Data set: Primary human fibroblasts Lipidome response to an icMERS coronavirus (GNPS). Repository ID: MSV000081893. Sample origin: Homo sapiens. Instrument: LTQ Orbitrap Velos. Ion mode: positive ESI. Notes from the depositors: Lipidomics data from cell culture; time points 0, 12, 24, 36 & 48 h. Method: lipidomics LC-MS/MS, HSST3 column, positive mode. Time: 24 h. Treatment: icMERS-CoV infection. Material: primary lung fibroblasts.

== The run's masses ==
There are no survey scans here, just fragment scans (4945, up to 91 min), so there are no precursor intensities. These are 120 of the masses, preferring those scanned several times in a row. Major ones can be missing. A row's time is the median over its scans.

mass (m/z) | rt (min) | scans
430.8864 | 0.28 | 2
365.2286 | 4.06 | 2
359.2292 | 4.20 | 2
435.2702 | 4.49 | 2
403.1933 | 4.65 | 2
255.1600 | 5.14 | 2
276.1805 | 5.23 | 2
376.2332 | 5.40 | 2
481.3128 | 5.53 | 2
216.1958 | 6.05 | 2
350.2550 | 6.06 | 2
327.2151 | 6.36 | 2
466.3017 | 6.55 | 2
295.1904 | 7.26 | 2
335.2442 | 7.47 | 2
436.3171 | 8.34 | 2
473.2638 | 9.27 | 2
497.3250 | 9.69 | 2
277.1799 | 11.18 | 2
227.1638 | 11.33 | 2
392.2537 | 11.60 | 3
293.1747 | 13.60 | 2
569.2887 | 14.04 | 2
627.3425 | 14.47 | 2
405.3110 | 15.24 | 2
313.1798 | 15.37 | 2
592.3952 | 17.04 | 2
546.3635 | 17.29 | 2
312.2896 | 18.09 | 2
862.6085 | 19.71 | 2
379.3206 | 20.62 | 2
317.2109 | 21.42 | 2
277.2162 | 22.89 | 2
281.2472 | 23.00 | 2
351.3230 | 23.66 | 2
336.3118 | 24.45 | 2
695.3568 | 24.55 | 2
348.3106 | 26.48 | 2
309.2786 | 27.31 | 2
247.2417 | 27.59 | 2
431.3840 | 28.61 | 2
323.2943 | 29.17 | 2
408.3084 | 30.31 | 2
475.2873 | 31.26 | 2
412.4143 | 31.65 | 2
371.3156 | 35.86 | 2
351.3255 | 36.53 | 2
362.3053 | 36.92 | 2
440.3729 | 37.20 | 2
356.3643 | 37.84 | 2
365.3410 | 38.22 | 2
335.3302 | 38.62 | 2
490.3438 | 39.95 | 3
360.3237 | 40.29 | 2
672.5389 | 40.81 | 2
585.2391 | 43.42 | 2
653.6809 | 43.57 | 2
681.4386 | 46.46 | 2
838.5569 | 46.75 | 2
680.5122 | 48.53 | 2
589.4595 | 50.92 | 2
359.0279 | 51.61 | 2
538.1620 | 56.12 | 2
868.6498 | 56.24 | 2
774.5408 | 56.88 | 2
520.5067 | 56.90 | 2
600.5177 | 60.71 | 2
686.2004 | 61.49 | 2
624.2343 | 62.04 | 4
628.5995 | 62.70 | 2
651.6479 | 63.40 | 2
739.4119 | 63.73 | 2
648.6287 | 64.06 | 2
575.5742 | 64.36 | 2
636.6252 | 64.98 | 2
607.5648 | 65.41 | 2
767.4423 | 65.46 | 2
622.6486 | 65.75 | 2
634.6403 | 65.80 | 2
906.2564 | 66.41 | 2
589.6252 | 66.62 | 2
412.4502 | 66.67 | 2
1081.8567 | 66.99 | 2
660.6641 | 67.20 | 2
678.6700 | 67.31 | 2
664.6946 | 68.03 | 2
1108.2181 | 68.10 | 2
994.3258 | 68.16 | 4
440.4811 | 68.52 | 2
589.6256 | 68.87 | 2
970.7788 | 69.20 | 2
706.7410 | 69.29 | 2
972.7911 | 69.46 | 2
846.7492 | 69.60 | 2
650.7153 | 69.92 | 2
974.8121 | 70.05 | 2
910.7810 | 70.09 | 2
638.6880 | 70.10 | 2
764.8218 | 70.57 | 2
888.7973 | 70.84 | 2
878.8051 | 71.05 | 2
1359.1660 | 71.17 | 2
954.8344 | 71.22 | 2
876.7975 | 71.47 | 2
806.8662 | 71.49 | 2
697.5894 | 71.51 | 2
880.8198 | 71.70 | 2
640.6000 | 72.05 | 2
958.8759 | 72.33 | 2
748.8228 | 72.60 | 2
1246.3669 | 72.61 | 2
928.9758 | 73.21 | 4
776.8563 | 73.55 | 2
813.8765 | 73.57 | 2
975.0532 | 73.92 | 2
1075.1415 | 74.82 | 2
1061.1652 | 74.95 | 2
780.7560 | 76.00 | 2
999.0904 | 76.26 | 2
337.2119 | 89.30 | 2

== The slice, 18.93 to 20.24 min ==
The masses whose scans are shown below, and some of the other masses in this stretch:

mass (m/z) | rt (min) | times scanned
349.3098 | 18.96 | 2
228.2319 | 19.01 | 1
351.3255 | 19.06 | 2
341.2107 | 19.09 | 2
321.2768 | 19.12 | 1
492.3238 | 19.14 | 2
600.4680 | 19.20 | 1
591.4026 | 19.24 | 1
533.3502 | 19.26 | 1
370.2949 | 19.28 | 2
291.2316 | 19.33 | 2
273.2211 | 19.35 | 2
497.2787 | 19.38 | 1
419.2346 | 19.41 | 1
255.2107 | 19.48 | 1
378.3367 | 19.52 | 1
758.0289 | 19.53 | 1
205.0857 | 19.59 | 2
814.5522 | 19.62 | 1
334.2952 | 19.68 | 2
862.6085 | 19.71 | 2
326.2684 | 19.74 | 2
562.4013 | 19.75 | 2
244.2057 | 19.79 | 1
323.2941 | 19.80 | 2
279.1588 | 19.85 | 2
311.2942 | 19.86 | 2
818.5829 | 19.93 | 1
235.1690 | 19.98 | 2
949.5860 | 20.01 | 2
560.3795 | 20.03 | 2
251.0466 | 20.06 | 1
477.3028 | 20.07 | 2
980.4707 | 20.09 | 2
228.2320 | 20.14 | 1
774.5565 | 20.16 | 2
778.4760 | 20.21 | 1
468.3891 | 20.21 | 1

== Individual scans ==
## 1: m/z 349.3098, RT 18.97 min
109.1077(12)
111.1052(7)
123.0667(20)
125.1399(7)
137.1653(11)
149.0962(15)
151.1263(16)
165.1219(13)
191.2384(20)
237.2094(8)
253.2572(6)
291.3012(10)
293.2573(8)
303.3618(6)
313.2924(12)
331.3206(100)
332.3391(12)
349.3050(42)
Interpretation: Composition C23H41O2+; not identified further. A better scan would help confirm this. Much of the strong signal is not assigned to this ion.

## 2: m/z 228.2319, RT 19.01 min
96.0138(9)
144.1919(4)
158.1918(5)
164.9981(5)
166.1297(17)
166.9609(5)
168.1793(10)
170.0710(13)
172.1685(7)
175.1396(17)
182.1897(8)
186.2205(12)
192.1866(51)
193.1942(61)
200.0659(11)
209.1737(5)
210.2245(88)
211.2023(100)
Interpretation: Best ion formula, uncertain: C14H30NO+.

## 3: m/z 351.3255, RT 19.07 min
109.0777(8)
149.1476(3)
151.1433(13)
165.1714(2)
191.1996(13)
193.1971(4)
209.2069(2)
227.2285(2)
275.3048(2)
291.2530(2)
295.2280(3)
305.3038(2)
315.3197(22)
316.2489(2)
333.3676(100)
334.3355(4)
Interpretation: Best ion formula, uncertain: C23H43O2+. A better scan would help confirm this. Much of the strong signal is not assigned to this ion.

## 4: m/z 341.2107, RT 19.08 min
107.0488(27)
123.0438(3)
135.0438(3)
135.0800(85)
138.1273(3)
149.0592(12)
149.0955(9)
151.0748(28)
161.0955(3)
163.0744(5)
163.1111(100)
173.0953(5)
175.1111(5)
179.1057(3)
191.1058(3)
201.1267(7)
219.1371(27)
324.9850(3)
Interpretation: Ion C22H29O3+, likely [M+H]+ of C22H28O3; structure open.
Peak assignments:
m/z 107.0488 C7H7O+
m/z 135.0800 C9H11O+
m/z 149.0592 C9H9O2+
m/z 149.0955 C10H13O+
m/z 151.0748 C9H11O2+
m/z 163.0744 C10H11O2+
m/z 163.1111 C11H15O+
m/z 173.0953 C12H13O+
m/z 175.1111 C12H15O+
m/z 201.1267 C14H17O+
m/z 219.1371 C14H19O2+

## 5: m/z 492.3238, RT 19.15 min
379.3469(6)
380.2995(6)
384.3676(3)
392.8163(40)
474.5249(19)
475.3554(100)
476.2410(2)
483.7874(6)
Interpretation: Best ion formula, uncertain: C28H47NO4P+. Another ion of the same compound would help confirm this. Much of the strong signal is not assigned to this ion.

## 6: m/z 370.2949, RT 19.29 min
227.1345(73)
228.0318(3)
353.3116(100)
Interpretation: Composition C21H40NO4+; not identified further. A better scan would help confirm this. Much of the strong signal is not assigned to this ion.

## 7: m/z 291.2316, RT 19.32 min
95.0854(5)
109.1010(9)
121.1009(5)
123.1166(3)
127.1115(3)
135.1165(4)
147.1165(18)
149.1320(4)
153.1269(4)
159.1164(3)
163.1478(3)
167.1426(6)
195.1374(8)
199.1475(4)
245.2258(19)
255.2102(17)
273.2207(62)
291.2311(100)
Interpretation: Ion C19H31O2+, likely [M+H]+ of C19H30O2; structure open.
Peak assignments:
m/z 95.0854 C7H11+
m/z 109.1010 C8H13+
m/z 121.1009 C9H13+
m/z 123.1166 C9H15+
m/z 127.1115 C8H15O+
m/z 135.1165 C10H15+
m/z 147.1165 C11H15+
m/z 149.1320 C11H17+
m/z 153.1269 C10H17O+
m/z 159.1164 C12H15+
m/z 163.1478 C12H19+
m/z 167.1426 C11H19O+
m/z 195.1374 C12H19O2+ (loss of C7H12)
m/z 245.2258 C18H29+ (loss of CH2O2)
m/z 255.2102 C19H27+ (loss of 2 H2O)
m/z 273.2207 C19H29O+ (loss of H2O)
m/z 291.2311 C19H31O2+ precursor

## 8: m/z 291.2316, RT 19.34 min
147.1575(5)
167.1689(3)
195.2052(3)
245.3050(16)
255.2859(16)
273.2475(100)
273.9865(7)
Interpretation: Composition C19H31O2+; not identified further. A better scan would help confirm this. Much of the strong signal is not assigned to this ion.

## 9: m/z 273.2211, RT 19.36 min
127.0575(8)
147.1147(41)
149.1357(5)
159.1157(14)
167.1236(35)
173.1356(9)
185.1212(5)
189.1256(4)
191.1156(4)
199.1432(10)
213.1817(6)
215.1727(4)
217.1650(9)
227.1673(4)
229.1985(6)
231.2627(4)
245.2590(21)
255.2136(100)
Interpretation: Appears at about the same time as scan 7, and the two masses fit one molecule, C19H30O2, as [M+H]+ there and [M+H-H2O]+ here. The ion is then C19H29O+.

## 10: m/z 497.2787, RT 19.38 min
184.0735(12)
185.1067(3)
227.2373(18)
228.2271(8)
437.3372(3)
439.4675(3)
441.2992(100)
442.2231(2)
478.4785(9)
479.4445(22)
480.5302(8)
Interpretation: Best ion formula, uncertain: C28H43NaO4P+. Another ion of the same compound would help confirm this.

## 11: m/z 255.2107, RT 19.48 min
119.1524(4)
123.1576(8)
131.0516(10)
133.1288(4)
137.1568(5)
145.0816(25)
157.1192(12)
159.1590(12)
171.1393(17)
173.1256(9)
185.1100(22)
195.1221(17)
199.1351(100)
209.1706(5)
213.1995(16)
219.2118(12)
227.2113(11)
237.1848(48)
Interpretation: Best ion formula, uncertain: C19H27+. A better scan would help confirm this. Much of the strong signal is not assigned to this ion.

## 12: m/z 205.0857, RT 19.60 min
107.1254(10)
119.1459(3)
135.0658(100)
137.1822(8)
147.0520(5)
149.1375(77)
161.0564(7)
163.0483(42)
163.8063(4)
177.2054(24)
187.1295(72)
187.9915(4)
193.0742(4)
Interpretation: Composition C12H13O3+; not identified further. A better scan would help confirm this. Much of the strong signal is not assigned to this ion.

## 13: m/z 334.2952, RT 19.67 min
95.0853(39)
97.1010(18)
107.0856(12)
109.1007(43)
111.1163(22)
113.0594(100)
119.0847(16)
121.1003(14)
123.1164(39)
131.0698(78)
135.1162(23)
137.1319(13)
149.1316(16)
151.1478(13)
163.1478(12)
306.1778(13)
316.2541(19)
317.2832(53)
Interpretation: Best ion formula, uncertain: C18H40NO4+. This spectrum alone may not be enough to confirm it.
Peak assignments:
m/z 95.0853 C7H11+
m/z 97.1010 C7H13+
m/z 107.0856 C8H11+
m/z 109.1007 C8H13+
m/z 111.1163 C8H15+
m/z 113.0594 C6H9O2+
m/z 119.0847 C9H11+
m/z 121.1003 C9H13+
m/z 123.1164 C9H15+
m/z 131.0698 C6H11O3+
m/z 135.1162 C10H15+
m/z 137.1319 C10H17+
m/z 149.1316 C11H17+
m/z 151.1478 C11H19+
m/z 163.1478 C12H19+
Possible structures for C18H36O4 [M+NH4]+ (probability):
9,10-Dihydroxystearic acid, CCCCCCCCC(O)C(O)CCCCCCCC(=O)O (0.33)
something else (0.67)

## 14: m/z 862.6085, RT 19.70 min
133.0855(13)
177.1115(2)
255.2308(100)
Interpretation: Tentatively CCCCCCCCCCCCCC(=O)OCCOCCOCCOCCOCCOCCOCCOCCOCCOCCOCCOCCOCCOCCO or a related isomer (C42H84O16, [M+NH4]+). Likely class: Fatty Acyls.
Peak assignments:
m/z 133.0855 C6H13O3+
m/z 255.2308 C16H31O2+
Possible structures for C42H84O16 [M+NH4]+ (probability):
CCCCCCCCCCCCCC(=O)OCCOCCOCCOCCOCCOCCOCCOCCOCCOCCOCCOCCOCCOCCO (0.48)
something else (0.52)

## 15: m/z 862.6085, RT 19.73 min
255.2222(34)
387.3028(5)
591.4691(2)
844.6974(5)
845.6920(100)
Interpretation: Best ion formula, uncertain: C42H88NO16+. A better scan would help confirm this. Much of the strong signal is not assigned to this ion.

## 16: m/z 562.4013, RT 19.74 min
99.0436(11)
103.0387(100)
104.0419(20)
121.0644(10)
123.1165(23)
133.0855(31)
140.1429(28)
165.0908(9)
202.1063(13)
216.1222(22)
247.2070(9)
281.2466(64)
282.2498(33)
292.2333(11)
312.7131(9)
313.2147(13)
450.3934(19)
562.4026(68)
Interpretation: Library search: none. No confident formula. Small ions: 140.1429 C9H18N+, 123.1165 C9H15+, 103.0387 C4H7O3+.

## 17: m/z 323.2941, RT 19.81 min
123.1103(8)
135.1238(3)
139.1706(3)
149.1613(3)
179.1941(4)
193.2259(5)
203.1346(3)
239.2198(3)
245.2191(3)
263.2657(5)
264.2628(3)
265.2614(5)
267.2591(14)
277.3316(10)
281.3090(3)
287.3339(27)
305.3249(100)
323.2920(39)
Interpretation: Composition C21H39O2+; not identified further. A better scan would help confirm this. Much of the strong signal is not assigned to this ion.

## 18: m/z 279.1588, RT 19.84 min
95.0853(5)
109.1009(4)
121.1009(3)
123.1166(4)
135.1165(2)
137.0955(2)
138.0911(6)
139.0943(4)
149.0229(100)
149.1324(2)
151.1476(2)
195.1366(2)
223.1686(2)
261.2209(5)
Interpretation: Ion C16H23O4+, likely [M+H]+ of C16H22O4; structure open.
Peak assignments:
m/z 95.0853 C7H11+
m/z 109.1009 C8H13+
m/z 149.0229 C8H5O3+

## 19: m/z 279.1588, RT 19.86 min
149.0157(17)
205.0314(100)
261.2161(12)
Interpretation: Composition C16H23O4+; not identified further. A better scan would help confirm this. Much of the strong signal is not assigned to this ion.

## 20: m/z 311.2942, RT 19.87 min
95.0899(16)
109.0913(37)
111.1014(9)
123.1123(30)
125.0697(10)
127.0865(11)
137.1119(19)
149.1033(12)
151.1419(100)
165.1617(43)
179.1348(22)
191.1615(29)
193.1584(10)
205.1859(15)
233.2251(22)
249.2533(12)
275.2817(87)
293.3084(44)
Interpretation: Best ion formula, uncertain: C20H39O2+. Much of the strong signal is not assigned to this ion.

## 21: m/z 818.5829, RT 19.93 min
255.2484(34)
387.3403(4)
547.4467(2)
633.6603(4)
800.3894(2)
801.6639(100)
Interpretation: Composition C40H84NO15+; not identified further. A better scan would help confirm this. Much of the strong signal is not assigned to this ion.

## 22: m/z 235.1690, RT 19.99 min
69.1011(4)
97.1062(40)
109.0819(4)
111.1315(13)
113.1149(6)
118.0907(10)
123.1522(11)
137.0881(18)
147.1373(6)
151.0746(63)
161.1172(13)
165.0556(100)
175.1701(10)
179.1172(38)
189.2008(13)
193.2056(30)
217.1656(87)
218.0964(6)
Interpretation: Composition C15H23O2+; not identified further. A better scan would help confirm this. Much of the strong signal is not assigned to this ion.

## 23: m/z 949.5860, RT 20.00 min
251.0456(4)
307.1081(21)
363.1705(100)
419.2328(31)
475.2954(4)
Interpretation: Best ion formula, uncertain: C56H87O8P2+.

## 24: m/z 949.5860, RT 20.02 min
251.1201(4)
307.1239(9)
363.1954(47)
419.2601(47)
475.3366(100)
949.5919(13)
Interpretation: Best ion formula, uncertain: C56H87O8P2+. A better scan would help confirm this.
Possible structures for C28H43O4P [2M+H]+ (probability):
bis(2,4-ditert-butylphenyl) hydrogen phosphate, CC(C)(C)c1ccc(OP(=O)(O)Oc2ccc(C(C)(C)C)cc2C(C)(C)C)c(C(C)(C)C)c1 (0.29)
bis(2,6-ditert-butylphenyl) hydrogen phosphate, CC(C)(C)c1cccc(C(C)(C)C)c1OP(=O)(O)Oc1c(C(C)(C)C)cccc1C(C)(C)C (0.03)
something else (0.68)

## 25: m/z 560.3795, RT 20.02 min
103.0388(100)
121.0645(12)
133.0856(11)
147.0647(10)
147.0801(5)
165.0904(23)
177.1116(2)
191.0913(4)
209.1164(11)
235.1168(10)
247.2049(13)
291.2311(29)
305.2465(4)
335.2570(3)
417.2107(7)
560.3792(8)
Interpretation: Tentatively CCCCCCCCCc1ccc(OCCOCCOCCOCCOCCOCCOCC(=O)O)cc1 or a related isomer (C29H50O9, [M+NH4]+).
Peak assignments:
m/z 103.0388 C4H7O3+
m/z 121.0645 C8H9O+
m/z 133.0856 C6H13O3+
m/z 147.0647 C6H11O4+
m/z 147.0801 C10H11O+
m/z 165.0904 C10H13O2+
m/z 209.1164 C12H17O3+
m/z 235.1168 C10H19O6+
m/z 247.2049 C17H27O+
m/z 291.2311 C19H31O2+
m/z 305.2465 C20H33O2+
m/z 417.2107 C20H33O9+
m/z 560.3792 C29H54NO9+ precursor
Possible structures for C29H50O9 [M+NH4]+ (probability):
CCCCCCCCCc1ccc(OCCOCCOCCOCCOCCOCCOCC(=O)O)cc1 (0.10)
CCC(C)CCC(CC)c1ccc(OCCOCCOCCOCCOCCOCCOCC(=O)O)cc1 (0.06)
something else (0.84)

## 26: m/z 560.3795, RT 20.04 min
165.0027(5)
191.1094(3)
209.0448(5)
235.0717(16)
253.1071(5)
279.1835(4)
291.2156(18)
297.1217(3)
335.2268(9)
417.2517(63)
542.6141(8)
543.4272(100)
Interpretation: Best ion formula, uncertain: C29H54NO9+. A better scan would help confirm this. Much of the strong signal is not assigned to this ion.

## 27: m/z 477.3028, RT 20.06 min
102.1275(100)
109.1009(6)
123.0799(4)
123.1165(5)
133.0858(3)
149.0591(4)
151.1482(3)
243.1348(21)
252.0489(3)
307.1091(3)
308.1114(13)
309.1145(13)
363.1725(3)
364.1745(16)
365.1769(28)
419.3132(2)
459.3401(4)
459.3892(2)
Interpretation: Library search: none. No confident formula. Small ions: 123.1165 C9H15+, 109.1009 C8H13+, 102.1275 C6H16N+.

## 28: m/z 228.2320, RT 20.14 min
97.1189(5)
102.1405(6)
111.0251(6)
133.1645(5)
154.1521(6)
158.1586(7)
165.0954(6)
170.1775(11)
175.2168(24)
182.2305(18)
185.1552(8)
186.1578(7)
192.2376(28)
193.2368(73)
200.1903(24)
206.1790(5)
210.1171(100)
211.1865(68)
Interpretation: Best ion formula, uncertain: C14H30NO+. A better scan would help confirm this. Much of the strong signal is not assigned to this ion.

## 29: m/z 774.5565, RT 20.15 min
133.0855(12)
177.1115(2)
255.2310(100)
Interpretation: Tentatively CCCCCCCCCCCCCC(=O)OCCOCCOCCOCCOCCOCCOCCOCCOCCOCCOCCOCCO or a related isomer (C38H76O14, [M+NH4]+).
Peak assignments:
m/z 133.0855 C6H13O3+
m/z 255.2310 C16H31O2+
Possible structures for C38H76O14 [M+NH4]+ (probability):
CCCCCCCCCCCCCC(=O)OCCOCCOCCOCCOCCOCCOCCOCCOCCOCCOCCOCCO (0.33)
something else (0.67)

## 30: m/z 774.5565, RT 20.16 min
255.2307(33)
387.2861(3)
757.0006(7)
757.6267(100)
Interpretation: Composition C38H80NO14+; not identified further. A better scan would help confirm this. Much of the strong signal is not assigned to this ion.

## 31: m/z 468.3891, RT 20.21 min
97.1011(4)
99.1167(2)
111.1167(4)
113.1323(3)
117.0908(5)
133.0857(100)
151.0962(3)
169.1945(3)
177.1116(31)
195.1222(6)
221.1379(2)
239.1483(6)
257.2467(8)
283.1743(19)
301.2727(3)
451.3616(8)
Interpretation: Tentatively Hexaethylene glycol monododecyl ether, CCCCCCCCCCCCOCCOCCOCCOCCOCCOCCO or a related isomer (C24H50O7, [M+NH4]+).
Peak assignments:
m/z 97.1011 C7H13+
m/z 117.0908 C6H13O2+
m/z 195.1222 C8H19O5+
m/z 239.1483 C10H23O6+
m/z 257.2467 C16H33O2+
m/z 283.1743 C12H27O7+
m/z 451.3616 C24H51O7+ (loss of NH3)
Possible structures for C24H50O7 [M+NH4]+ (probability):
Hexaethylene glycol monododecyl ether, CCCCCCCCCCCCOCCOCCOCCOCCOCCOCCO (0.34)
something else (0.66)

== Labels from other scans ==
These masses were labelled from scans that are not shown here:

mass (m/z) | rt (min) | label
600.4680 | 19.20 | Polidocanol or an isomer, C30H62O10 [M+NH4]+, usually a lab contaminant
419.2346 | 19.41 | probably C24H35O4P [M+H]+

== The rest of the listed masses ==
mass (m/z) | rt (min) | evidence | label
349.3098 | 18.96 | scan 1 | probably C23H41O2+ (the spectrum may be mixed)
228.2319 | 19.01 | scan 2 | tentatively C14H30NO+
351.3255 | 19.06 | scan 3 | tentatively C23H43O2+ (the spectrum may be mixed)
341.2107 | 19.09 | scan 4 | probably C22H28O3 [M+H]+
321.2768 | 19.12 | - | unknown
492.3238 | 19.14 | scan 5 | tentatively C28H47NO4P+ (the spectrum may be mixed)
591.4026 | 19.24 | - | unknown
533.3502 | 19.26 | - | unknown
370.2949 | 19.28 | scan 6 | probably C21H40NO4+ (the spectrum may be mixed)
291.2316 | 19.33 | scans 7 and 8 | probably C19H30O2 [M+H]+
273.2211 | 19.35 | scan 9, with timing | probably [M+H-H2O]+ of the molecule that gives 291.2316 (C19H30O2)
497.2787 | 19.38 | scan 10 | tentatively C28H43NaO4P+
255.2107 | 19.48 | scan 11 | tentatively C19H27+ (the spectrum may be mixed)
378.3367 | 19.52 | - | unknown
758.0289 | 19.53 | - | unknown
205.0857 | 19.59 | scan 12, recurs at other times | probably C12H13O3+ (the spectrum may be mixed) (perhaps background, or a peak's tail)
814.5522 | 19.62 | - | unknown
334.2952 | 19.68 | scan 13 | tentatively C18H40NO4+
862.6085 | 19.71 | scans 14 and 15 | tentatively CCCCCCCCCCCCCC(=O)OCCOCCOCCOCCOCCOCCOCCOCCOCCOCCOCCOCCOCCOCCO or an isomer, C42H84O16 [M+NH4]+, usually a lab contaminant
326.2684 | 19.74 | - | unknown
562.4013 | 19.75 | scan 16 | unknown
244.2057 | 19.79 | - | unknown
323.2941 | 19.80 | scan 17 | probably C21H39O2+ (the spectrum may be mixed)
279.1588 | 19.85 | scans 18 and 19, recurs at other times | probably C16H22O4 [M+H]+ (perhaps background, or a peak's tail)
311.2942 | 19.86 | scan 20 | tentatively C20H39O2+ (the spectrum may be mixed)
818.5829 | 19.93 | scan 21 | probably C40H84NO15+ (the spectrum may be mixed)
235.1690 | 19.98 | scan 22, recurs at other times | probably C15H23O2+ (the spectrum may be mixed) (perhaps background, or a peak's tail)
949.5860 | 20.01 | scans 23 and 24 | tentatively C56H87O8P2+
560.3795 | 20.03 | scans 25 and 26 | tentatively CCCCCCCCCc1ccc(OCCOCCOCCOCCOCCOCCOCC(=O)O)cc1 or an isomer, C29H50O9 [M+NH4]+, usually a lab contaminant
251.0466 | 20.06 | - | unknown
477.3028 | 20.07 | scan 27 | unknown
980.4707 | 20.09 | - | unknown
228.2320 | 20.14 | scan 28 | tentatively C14H30NO+ (the spectrum may be mixed)
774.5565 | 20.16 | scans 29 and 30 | tentatively CCCCCCCCCCCCCC(=O)OCCOCCOCCOCCOCCOCCOCCOCCOCCOCCOCCOCCO or an isomer, C38H76O14 [M+NH4]+, usually a lab contaminant
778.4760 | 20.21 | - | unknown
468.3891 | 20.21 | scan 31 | tentatively Hexaethylene glycol monododecyl ether or an isomer, C24H50O7 [M+NH4]+, usually a lab contaminant

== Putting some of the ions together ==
- At 19.33 min, 2 masses probably come from one molecule, C19H30O2: 291.2316 [M+H]+ and 273.2211 [M+H-H2O]+.